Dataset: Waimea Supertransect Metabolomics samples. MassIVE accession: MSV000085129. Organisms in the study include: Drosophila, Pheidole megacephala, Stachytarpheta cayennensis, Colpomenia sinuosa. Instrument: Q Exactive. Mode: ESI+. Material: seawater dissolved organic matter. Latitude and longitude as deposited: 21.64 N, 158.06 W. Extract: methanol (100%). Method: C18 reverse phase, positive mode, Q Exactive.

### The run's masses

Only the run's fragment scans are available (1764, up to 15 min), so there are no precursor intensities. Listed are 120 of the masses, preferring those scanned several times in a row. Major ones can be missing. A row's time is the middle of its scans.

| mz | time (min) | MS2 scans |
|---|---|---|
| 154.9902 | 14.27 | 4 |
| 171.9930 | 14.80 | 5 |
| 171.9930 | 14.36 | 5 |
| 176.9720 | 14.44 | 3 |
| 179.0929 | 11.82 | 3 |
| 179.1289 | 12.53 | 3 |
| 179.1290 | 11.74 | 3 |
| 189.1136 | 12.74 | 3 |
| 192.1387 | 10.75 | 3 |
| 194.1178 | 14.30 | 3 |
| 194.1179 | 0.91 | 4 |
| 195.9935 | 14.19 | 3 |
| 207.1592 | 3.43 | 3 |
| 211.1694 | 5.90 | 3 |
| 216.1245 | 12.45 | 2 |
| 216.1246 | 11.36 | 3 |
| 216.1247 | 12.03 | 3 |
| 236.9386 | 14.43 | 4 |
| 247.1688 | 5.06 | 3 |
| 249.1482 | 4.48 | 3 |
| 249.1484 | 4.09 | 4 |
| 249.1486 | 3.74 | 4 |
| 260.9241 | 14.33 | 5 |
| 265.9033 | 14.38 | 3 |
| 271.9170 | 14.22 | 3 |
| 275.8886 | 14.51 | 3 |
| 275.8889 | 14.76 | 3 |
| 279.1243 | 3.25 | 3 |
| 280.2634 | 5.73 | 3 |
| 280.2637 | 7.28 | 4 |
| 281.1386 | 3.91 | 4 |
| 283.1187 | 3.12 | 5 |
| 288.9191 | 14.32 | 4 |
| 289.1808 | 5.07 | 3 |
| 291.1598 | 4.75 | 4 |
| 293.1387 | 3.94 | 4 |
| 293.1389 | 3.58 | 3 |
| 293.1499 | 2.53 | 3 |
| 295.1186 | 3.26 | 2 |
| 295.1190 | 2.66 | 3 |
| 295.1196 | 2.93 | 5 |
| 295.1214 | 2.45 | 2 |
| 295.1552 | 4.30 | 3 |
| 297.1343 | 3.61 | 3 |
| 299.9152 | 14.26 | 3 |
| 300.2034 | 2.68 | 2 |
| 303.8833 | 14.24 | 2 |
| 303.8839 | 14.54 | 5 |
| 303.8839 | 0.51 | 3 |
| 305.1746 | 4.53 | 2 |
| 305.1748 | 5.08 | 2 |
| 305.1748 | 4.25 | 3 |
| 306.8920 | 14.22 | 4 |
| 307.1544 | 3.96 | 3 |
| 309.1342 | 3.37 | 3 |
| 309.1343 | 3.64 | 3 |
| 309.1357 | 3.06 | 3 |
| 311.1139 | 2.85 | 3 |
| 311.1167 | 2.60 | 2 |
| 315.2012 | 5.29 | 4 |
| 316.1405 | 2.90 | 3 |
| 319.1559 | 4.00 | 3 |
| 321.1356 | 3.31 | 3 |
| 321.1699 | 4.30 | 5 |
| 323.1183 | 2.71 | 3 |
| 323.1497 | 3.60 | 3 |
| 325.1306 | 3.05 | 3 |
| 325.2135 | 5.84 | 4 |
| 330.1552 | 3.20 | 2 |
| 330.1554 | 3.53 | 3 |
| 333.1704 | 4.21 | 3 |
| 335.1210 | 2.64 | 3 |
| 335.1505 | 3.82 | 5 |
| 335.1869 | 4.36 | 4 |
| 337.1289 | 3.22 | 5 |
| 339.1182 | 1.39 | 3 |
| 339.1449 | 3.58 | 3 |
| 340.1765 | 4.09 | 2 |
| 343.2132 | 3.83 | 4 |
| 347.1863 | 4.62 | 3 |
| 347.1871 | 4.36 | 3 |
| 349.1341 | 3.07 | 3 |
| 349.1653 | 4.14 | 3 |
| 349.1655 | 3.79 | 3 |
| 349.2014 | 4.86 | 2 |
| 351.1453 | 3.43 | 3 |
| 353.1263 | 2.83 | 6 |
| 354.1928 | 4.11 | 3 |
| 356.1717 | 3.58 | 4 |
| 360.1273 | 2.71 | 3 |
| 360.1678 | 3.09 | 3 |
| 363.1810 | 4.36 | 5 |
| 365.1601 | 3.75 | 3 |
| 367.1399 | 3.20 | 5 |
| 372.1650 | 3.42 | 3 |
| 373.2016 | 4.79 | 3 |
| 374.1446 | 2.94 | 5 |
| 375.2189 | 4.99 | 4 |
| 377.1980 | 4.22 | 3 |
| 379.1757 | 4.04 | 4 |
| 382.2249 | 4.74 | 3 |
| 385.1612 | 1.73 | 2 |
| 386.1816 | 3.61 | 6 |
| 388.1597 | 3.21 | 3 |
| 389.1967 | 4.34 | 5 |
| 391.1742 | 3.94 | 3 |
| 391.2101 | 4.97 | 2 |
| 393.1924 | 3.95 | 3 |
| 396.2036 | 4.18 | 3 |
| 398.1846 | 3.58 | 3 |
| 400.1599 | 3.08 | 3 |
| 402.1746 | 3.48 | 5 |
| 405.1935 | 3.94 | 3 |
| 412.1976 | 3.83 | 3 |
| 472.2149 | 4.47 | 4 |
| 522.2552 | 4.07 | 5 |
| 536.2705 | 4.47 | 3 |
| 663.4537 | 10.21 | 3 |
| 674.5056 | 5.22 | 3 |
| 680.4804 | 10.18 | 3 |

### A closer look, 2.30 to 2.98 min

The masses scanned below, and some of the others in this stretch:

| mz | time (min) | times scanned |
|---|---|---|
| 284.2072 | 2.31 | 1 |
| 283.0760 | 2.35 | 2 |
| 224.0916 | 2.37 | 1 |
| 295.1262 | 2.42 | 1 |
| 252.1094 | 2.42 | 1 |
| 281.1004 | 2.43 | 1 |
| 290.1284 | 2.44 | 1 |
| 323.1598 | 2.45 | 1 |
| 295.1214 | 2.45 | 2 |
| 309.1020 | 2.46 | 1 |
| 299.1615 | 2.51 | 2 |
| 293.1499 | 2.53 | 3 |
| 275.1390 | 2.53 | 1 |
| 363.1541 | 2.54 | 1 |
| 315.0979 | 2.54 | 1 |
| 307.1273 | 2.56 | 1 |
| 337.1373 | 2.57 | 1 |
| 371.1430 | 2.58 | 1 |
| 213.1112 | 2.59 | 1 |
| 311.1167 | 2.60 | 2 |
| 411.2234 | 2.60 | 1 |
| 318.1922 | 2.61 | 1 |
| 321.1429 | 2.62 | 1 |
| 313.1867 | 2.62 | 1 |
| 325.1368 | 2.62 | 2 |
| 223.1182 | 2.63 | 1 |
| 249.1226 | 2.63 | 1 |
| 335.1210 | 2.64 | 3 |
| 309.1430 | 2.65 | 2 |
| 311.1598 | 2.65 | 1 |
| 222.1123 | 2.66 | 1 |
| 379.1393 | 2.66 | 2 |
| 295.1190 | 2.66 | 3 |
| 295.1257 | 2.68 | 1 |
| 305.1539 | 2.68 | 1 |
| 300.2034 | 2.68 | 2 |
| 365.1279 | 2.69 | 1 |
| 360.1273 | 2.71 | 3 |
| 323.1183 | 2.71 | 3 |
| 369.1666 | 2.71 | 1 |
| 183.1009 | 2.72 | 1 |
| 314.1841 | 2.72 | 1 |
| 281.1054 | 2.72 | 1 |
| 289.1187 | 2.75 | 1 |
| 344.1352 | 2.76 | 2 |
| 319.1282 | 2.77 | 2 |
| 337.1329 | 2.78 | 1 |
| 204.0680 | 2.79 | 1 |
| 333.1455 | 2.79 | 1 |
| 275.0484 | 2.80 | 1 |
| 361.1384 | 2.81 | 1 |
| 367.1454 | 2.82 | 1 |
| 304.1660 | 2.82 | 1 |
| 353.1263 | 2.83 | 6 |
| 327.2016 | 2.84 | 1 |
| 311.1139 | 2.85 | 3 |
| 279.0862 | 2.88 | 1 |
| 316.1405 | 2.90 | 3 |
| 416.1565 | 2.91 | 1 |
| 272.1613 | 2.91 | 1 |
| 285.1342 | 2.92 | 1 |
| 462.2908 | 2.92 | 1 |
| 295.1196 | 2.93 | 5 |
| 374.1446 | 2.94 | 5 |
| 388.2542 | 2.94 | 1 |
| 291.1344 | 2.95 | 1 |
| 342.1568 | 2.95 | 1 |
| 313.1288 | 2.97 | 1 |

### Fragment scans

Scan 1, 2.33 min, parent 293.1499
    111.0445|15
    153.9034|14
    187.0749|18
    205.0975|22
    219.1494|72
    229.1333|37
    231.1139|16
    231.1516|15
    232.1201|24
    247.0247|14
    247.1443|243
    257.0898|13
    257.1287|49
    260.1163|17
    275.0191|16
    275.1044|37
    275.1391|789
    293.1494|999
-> Composition C15H21N2O4+; not identified further.
Assigned peaks: 219.1494 C13H19N2O+; 229.1333 C14H17N2O+; 247.1443 C14H19N2O2+; 257.1287 C15H17N2O2+; 275.1391 C15H19N2O3+; 293.1494 C15H21N2O4+ (precursor)

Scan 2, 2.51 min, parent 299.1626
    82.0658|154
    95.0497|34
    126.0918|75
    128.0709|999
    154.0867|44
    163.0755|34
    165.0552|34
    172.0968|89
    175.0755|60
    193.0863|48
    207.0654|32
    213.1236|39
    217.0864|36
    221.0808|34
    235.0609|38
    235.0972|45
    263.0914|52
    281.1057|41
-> Composition C14H23N2O5+; not identified further.
Assigned peaks: 82.0658 C5H8N+; 126.0918 C7H12NO+; 128.0709 C6H10NO2+; 154.0867 C8H12NO2+; 172.0968 C8H14NO3+; 175.0755 C11H11O2+; 193.0863 C11H13O3+; 235.0972 C13H15O4+

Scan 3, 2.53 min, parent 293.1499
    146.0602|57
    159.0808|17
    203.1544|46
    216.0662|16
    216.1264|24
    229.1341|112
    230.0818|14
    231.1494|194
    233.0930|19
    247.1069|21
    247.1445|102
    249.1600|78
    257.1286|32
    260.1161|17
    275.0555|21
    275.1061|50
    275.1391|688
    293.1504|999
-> C15H21N2O4+; most likely C15H20N2O4 as [M+H]+. No structure assigned.
Assigned peaks: 146.0602 C9H8NO+; 203.1544 C13H19N2+; 229.1341 C14H17N2O+; 231.1494 C14H19N2O+; 247.1445 C14H19N2O2+; 249.1600 C14H21N2O2+; 257.1286 C15H17N2O2+; 275.1391 C15H19N2O3+; 293.1504 C15H21N2O4+ (precursor)

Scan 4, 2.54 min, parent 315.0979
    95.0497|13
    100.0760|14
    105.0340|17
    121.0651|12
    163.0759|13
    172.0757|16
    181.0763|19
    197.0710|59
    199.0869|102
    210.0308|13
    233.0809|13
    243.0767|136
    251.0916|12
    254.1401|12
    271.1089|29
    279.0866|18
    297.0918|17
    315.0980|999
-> Mass differences fit CO2 to 271.1089. Formula candidates: C16H15N2O5+, score 0.60. Top candidate: [M+H]+ of C16H14N2O5. Under C16H15N2O5+: fragments: 271.1089 C15H15N2O3+, 243.0767 C13H11N2O3+, 233.0809 C13H13O4+, 199.0869 C12H11N2O+, 197.0710 C12H9N2O+, 181.0763 C12H9N2+, 172.0757 C11H10NO+, 163.0759 C10H11O2+, 121.0651 C8H9O+, 105.0340 C7H5O+, 95.0497 C6H7O+.

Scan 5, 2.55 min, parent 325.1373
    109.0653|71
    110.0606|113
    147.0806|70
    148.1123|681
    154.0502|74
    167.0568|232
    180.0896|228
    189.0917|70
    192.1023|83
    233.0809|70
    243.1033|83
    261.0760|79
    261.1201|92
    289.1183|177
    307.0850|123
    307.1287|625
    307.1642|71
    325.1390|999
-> Mass differences fit H2O to 307.1287, 2 H2O to 289.1183. Fragments with one fitting formula: 148.1123 C10H14N+. Formula candidates: C13H22N2NaO6+, score 0.21.

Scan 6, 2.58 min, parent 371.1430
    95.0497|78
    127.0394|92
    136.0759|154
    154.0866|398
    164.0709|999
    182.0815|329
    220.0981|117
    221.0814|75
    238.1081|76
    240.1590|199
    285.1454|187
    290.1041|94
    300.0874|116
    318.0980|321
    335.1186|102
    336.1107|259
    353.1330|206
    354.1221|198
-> Mass differences fit H2O to 353.1330. Fragments with one fitting formula: 95.0497 C6H7O+. Formula candidates: C16H23N2O8+, score 0.31.

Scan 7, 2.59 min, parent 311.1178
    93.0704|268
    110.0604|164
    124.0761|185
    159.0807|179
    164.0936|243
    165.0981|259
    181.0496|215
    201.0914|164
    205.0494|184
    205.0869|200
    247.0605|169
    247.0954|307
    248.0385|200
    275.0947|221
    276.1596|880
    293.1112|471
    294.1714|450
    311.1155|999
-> Fragments with one fitting formula: 93.0704 C7H9+.

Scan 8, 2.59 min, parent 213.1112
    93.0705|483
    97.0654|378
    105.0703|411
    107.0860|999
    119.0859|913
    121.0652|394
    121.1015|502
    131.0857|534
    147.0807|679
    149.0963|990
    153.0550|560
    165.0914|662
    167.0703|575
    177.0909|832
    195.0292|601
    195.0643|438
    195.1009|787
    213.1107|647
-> Mass differences fit H2O to 195.1009, 2 H2O to 177.0909, C2H6O to 167.0703, CH2O2 + H2O to 149.0963. Fragments with one fitting formula: 121.1015 C9H13+, 119.0859 C9H11+, 107.0860 C8H11+, 105.0703 C8H9+, 97.0654 C6H9O+, 93.0705 C7H9+.

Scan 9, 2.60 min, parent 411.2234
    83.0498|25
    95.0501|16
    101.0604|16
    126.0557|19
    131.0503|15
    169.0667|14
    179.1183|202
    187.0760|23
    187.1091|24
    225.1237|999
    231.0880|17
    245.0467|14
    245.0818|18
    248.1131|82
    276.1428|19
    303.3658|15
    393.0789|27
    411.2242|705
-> Formula candidates: C19H31N4O6+, score 0.10.

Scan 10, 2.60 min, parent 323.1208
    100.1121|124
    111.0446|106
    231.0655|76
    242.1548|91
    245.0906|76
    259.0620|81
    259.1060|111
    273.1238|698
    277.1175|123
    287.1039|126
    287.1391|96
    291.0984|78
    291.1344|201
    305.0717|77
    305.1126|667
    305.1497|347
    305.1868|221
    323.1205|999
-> Mass differences fit CH2O2 to 277.1175, CH2O2 + H2O to 259.1060. Fragments with one fitting formula: 100.1121 C6H14N+.

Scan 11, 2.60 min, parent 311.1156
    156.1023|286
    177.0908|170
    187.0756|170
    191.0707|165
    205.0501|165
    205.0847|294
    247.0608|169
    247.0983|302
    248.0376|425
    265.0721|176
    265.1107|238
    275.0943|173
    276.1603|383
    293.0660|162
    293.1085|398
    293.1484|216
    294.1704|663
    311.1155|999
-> Mass differences fit 2 H2O to 275.0943, CH2O2 to 265.1107.

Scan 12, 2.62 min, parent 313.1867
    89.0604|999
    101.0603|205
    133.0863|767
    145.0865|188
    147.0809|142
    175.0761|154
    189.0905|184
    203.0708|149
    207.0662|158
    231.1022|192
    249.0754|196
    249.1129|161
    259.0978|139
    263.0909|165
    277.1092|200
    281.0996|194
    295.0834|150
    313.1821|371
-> Ion formula probably C13H29O8+. This scan alone may not settle the call.

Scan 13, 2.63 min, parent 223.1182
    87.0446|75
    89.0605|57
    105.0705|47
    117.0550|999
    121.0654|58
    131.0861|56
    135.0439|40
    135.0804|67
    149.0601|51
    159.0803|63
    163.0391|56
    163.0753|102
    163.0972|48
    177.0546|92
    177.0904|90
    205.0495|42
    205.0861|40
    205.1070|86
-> C9H19O6+; most likely C9H18O6 as [M+H]+. No structure assigned.
Assigned peaks: 87.0446 C4H7O2+; 89.0605 C4H9O2+; 105.0705 C8H9+; 117.0550 C5H9O3+; 121.0654 C8H9O+; 135.0439 C8H7O2+; 163.0972 C7H15O4+; 205.1070 C9H17O5+

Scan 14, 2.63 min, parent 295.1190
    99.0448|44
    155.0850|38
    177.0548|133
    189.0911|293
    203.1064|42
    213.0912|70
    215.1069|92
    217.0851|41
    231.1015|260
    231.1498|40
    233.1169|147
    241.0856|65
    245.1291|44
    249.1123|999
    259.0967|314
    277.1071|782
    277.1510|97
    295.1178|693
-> C15H19O6+; most likely C15H18O6 as [M+H]+. No structure assigned.
Assigned peaks: 99.0448 C5H7O2+; 177.0548 C10H9O3+; 189.0911 C12H13O2+; 203.1064 C13H15O2+; 213.0912 C14H13O2+; 215.1069 C14H15O2+; 231.1015 C14H15O3+; 233.1169 C14H17O3+; 241.0856 C15H13O3+; 249.1123 C14H17O4+; 259.0967 C15H15O4+; 277.1071 C15H17O5+; 295.1178 C15H19O6+ (precursor)

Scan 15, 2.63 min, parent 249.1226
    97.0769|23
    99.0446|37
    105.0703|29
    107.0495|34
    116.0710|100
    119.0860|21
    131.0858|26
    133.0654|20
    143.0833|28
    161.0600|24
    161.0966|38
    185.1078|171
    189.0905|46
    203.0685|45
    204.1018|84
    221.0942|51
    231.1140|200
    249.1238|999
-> Ion formula probably C13H17N2O3+. This scan alone may not settle the call.
Assigned peaks: 97.0769 C5H9N2+; 99.0446 C5H7O2+; 105.0703 C8H9+; 107.0495 C7H7O+; 116.0710 C5H10NO2+; 119.0860 C9H11+; 131.0858 C10H11+; 133.0654 C9H9O+; 161.0600 C10H9O2+; 161.0966 C11H13O+; 185.1078 C12H13N2+; 204.1018 C12H14NO2+; 221.0942 C11H13N2O3+; 231.1140 C13H15N2O2+; 249.1238 C13H17N2O3+ (precursor)
Chance of each structure for C13H16N2O3 [M+H]+: CC1=C(N2CC2)C(=O)C(CCO)=C(N2CC2)C1=O: 5%; Cc1c(CO)c2c(n1C)C(=O)C=C(N(C)C)C2=O: 5%; not listed: 90%

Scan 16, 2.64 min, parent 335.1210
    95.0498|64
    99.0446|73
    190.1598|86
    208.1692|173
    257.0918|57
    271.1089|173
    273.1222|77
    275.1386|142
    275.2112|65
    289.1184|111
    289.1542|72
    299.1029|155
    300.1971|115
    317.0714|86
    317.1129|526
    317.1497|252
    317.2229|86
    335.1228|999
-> Fragments with one fitting formula: 99.0446 C5H7O2+, 95.0498 C6H7O+.

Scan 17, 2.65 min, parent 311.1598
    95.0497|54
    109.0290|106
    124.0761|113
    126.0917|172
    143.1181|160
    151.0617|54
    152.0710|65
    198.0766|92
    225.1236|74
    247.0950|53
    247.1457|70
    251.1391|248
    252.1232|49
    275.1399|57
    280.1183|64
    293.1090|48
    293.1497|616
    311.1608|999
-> Ion formula probably C15H23N2O5+. Another ion of the same compound would help confirm this.
Assigned peaks: 95.0497 C6H7O+; 109.0290 C6H5O2+; 124.0761 C7H10NO+; 126.0917 C7H12NO+; 143.1181 C7H15N2O+; 152.0710 C8H10NO2+; 198.0766 C9H12NO4+; 225.1236 C11H17N2O3+; 247.1457 C14H19N2O2+; 251.1391 C13H19N2O3+; 252.1232 C13H18NO4+; 275.1399 C15H19N2O3+; 280.1183 C14H18NO5+; 293.1497 C15H21N2O4+; 311.1608 C15H23N2O5+ (precursor)

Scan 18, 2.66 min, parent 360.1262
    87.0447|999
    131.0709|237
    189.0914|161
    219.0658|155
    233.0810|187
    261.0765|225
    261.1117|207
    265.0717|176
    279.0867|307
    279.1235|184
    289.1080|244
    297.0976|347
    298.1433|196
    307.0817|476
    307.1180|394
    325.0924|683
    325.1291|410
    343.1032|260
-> C15H22NO9+; most likely C15H18O9 as [M+NH4]+. No structure assigned.
Assigned peaks: 87.0447 C4H7O2+; 131.0709 C6H11O3+; 189.0914 C12H13O2+; 219.0658 C12H11O4+; 233.0810 C13H13O4+; 261.0765 C14H13O5+; 265.0717 C13H13O6+; 279.0867 C14H15O6+; 297.0976 C14H17O7+; 307.0817 C15H15O7+; 325.0924 C15H17O8+; 343.1032 C15H19O9+

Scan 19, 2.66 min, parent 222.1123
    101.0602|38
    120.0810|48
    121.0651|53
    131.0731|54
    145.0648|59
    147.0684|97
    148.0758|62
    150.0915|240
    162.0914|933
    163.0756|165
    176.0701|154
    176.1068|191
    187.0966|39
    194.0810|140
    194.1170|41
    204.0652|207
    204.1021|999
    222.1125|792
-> C12H16NO3+; most likely C12H15NO3 as [M+H]+. No structure assigned.
Assigned peaks: 120.0810 C8H10N+; 121.0651 C8H9O+; 145.0648 C10H9O+; 148.0758 C9H10NO+; 150.0915 C9H12NO+; 162.0914 C10H12NO+; 163.0756 C10H11O2+; 176.1068 C11H14NO+; 194.0810 C10H12NO3+; 204.1021 C12H14NO2+; 222.1125 C12H16NO3+ (precursor)

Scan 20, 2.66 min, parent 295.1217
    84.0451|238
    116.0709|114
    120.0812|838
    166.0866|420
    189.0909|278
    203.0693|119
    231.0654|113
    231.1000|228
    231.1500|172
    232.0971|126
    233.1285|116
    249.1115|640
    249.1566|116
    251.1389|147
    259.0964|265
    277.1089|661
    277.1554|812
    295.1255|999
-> Fragments with one fitting formula: 120.0812 C8H10N+, 116.0709 C5H10NO2+, 84.0451 C4H6NO+. Often a marker: 120.0812 (phenylalanine immonium), 84.0451 (glutamate or glutamine fragment); isomers are possible.

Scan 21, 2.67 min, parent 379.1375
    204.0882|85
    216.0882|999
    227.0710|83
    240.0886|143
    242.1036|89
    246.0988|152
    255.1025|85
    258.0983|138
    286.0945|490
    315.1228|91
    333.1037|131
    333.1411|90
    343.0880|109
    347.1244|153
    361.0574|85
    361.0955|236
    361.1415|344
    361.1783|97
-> No confident match or formula.

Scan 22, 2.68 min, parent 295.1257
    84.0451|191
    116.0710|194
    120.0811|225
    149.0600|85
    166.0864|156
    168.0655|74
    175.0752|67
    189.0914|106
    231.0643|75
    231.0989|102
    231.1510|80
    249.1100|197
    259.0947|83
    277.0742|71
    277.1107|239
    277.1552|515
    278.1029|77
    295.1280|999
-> Fragments with one fitting formula: 120.0811 C8H10N+, 116.0710 C5H10NO2+, 84.0451 C4H6NO+. Often a marker: 120.0811 (phenylalanine immonium), 84.0451 (glutamate or glutamine fragment); isomers are possible.

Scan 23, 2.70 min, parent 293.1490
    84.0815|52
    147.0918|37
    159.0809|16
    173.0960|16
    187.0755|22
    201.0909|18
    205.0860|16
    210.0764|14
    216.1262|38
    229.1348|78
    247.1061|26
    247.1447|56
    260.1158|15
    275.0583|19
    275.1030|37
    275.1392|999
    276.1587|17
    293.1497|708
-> Composition C15H21N2O4+; not identified further.
Assigned peaks: 84.0815 C5H10N+; 229.1348 C14H17N2O+; 247.1447 C14H19N2O2+; 275.1392 C15H19N2O3+; 293.1497 C15H21N2O4+ (precursor)

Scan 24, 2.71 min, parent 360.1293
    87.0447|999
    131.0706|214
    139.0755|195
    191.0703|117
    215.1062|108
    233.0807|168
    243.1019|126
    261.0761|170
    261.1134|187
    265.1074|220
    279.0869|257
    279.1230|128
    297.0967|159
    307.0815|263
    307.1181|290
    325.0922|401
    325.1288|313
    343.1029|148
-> C15H22NO9+; most likely C15H18O9 as [M+NH4]+. No structure assigned.
Assigned peaks: 87.0447 C4H7O2+; 131.0706 C6H11O3+; 139.0755 C8H11O2+; 191.0703 C11H11O3+; 215.1062 C14H15O2+; 233.0807 C13H13O4+; 261.0761 C14H13O5+; 265.1074 C14H17O5+; 279.0869 C14H15O6+; 297.0967 C14H17O7+; 307.0815 C15H15O7+; 325.0922 C15H17O8+; 343.1029 C15H19O9+

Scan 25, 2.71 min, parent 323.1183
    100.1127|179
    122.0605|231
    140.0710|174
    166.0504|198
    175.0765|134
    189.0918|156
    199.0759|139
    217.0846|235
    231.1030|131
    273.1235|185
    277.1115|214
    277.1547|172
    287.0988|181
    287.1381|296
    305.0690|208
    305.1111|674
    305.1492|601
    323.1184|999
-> Mass differences fit 2 H2O to 287.0988. Fragments with one fitting formula: 100.1127 C6H14N+.

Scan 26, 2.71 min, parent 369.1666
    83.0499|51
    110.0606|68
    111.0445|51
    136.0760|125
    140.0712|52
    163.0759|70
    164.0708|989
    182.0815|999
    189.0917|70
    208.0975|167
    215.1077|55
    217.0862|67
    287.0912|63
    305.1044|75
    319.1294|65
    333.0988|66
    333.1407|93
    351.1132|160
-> Formula candidates: C17H25N2O7+, score 0.52. Top candidate: [M+H]+ of C17H24N2O7. Under C17H25N2O7+: fragment formulas: 319.1294 C16H19N2O5+, 305.1044 C16H17O6+, 287.0912 C16H15O5+, 217.0862 C13H13O3+, 215.1077 C14H15O2+, 208.0975 C11H14NO3+, 189.0917 C12H13O2+, 182.0815 C9H12NO3+, 164.0708 C9H10NO2+, 163.0759 C10H11O2+, 140.0712 C7H10NO2+, 136.0760 C8H10NO+, 111.0445 C6H7O2+, 110.0606 C6H8NO+, 83.0499 C5H7O+.

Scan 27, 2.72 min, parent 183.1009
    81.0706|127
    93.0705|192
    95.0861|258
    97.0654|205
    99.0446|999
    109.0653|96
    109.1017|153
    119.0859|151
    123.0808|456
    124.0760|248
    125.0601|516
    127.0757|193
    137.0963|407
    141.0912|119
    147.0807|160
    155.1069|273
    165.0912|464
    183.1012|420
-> Composition C10H15O3+; not identified further.
Assigned peaks: 81.0706 C6H9+; 93.0705 C7H9+; 95.0861 C7H11+; 97.0654 C6H9O+; 99.0446 C5H7O2+; 109.0653 C7H9O+; 109.1017 C8H13+; 119.0859 C9H11+; 123.0808 C8H11O+; 125.0601 C7H9O2+; 127.0757 C7H11O2+; 137.0963 C9H13O+; 141.0912 C8H13O2+; 147.0807 C10H11O+; 155.1069 C9H15O2+; 165.0912 C10H13O2+; 183.1012 C10H15O3+ (precursor)

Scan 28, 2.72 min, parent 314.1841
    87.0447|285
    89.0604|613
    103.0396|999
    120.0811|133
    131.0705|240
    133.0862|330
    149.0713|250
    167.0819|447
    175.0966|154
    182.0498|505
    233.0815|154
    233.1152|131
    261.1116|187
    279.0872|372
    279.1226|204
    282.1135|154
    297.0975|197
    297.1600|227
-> Fragments with one fitting formula: 120.0811 C8H10N+, 103.0396 C4H7O3+, 89.0604 C4H9O2+, 87.0447 C4H7O2+. Often a marker: 89.0604 (polyethylene glycol unit); isomers are possible.

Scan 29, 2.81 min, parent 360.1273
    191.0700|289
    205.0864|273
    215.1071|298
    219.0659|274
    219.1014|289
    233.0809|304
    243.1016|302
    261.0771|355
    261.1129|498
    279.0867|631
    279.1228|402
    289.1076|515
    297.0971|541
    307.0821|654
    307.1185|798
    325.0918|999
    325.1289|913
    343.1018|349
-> C15H22NO9+; most likely C15H18O9 as [M+NH4]+. No structure assigned.
Assigned peaks: 191.0700 C11H11O3+; 205.0864 C12H13O3+; 215.1071 C14H15O2+; 219.0659 C12H11O4+; 219.1014 C13H15O3+; 233.0809 C13H13O4+; 261.0771 C14H13O5+; 279.0867 C14H15O6+; 297.0971 C14H17O7+; 307.0821 C15H15O7+; 325.0918 C15H17O8+; 343.1018 C15H19O9+

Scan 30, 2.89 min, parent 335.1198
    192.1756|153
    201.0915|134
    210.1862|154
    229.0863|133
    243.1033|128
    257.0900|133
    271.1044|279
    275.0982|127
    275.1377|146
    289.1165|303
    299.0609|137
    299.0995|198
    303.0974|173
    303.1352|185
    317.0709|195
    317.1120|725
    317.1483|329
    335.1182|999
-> Mass differences fit 2 H2O to 299.0995, CH2O2 to 289.1165, C2H4O2 to 275.0982, CH2O2 + H2O to 271.1044.

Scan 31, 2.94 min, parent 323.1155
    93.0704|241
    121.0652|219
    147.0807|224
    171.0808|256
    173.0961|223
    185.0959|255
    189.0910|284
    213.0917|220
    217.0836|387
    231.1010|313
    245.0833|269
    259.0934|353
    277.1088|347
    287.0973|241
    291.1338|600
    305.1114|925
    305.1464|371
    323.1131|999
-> Fragments with one fitting formula: 93.0704 C7H9+.

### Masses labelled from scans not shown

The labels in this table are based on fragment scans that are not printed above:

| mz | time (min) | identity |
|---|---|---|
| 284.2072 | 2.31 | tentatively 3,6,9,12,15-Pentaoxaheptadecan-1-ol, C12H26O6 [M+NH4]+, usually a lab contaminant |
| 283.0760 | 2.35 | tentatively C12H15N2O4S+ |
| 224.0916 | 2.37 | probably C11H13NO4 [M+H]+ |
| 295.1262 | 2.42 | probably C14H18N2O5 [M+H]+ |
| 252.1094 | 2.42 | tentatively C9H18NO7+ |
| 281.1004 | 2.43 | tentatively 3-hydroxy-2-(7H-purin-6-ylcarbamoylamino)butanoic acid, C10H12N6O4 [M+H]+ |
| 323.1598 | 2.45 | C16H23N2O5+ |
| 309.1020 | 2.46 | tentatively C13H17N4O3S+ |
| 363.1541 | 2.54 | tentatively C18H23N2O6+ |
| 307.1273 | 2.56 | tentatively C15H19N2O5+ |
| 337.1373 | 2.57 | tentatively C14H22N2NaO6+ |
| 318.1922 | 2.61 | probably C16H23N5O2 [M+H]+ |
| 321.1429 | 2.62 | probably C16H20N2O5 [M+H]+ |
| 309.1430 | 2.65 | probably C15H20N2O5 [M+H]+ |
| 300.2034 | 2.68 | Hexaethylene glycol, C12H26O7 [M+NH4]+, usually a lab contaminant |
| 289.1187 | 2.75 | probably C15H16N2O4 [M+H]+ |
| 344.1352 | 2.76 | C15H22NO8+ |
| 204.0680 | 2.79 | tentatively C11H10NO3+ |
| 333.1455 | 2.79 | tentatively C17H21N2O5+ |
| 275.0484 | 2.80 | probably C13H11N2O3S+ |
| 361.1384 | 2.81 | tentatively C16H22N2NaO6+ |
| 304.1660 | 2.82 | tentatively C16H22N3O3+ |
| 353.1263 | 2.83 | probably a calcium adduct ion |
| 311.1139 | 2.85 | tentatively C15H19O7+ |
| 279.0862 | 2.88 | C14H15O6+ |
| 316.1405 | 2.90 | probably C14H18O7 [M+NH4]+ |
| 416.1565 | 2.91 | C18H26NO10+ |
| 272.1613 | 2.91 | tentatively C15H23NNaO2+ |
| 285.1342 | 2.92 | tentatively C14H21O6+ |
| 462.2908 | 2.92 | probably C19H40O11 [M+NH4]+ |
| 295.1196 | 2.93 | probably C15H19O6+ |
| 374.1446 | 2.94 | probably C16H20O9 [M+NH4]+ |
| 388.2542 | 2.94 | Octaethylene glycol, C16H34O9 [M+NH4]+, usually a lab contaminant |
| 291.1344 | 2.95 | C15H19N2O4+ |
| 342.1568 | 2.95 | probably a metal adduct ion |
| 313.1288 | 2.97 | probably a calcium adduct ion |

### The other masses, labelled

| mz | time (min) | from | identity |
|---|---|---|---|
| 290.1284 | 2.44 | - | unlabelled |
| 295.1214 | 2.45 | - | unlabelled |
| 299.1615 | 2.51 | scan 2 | C14H23N2O5+ |
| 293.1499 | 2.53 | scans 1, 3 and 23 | probably C15H20N2O4 [M+H]+ |
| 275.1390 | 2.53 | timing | probably [M+H-H2O]+ of the molecule that gives 293.1499 (C15H20N2O4) |
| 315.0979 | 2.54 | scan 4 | unlabelled |
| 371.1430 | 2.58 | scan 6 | unlabelled |
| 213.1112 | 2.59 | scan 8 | unlabelled |
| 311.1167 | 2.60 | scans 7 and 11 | unlabelled |
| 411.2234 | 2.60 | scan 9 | unlabelled |
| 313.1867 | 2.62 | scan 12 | tentatively C13H29O8+ |
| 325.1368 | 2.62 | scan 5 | unlabelled |
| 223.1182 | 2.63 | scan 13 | probably C9H18O6 [M+H]+ |
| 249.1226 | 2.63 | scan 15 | tentatively C13H17N2O3+ |
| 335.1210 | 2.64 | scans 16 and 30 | unlabelled |
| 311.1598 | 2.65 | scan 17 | tentatively C15H23N2O5+ |
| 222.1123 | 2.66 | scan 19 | probably C12H15NO3 [M+H]+ |
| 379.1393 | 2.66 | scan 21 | unlabelled |
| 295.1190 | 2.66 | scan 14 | probably C15H18O6 [M+H]+ |
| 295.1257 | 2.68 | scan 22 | unlabelled |
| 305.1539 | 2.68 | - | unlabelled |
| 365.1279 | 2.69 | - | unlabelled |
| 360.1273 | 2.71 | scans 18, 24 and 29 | probably C15H18O9 [M+NH4]+ |
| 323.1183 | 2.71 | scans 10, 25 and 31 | unlabelled |
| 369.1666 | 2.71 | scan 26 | unlabelled |
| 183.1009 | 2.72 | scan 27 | C10H15O3+ |
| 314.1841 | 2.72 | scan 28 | unlabelled |
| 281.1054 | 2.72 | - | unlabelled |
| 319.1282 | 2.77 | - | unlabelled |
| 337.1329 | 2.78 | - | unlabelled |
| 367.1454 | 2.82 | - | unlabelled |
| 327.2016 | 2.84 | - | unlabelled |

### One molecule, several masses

- At 2.53 min, 2 masses probably come from one molecule, C15H20N2O4: 293.1499 [M+H]+ and 275.1390 [M+H-H2O]+.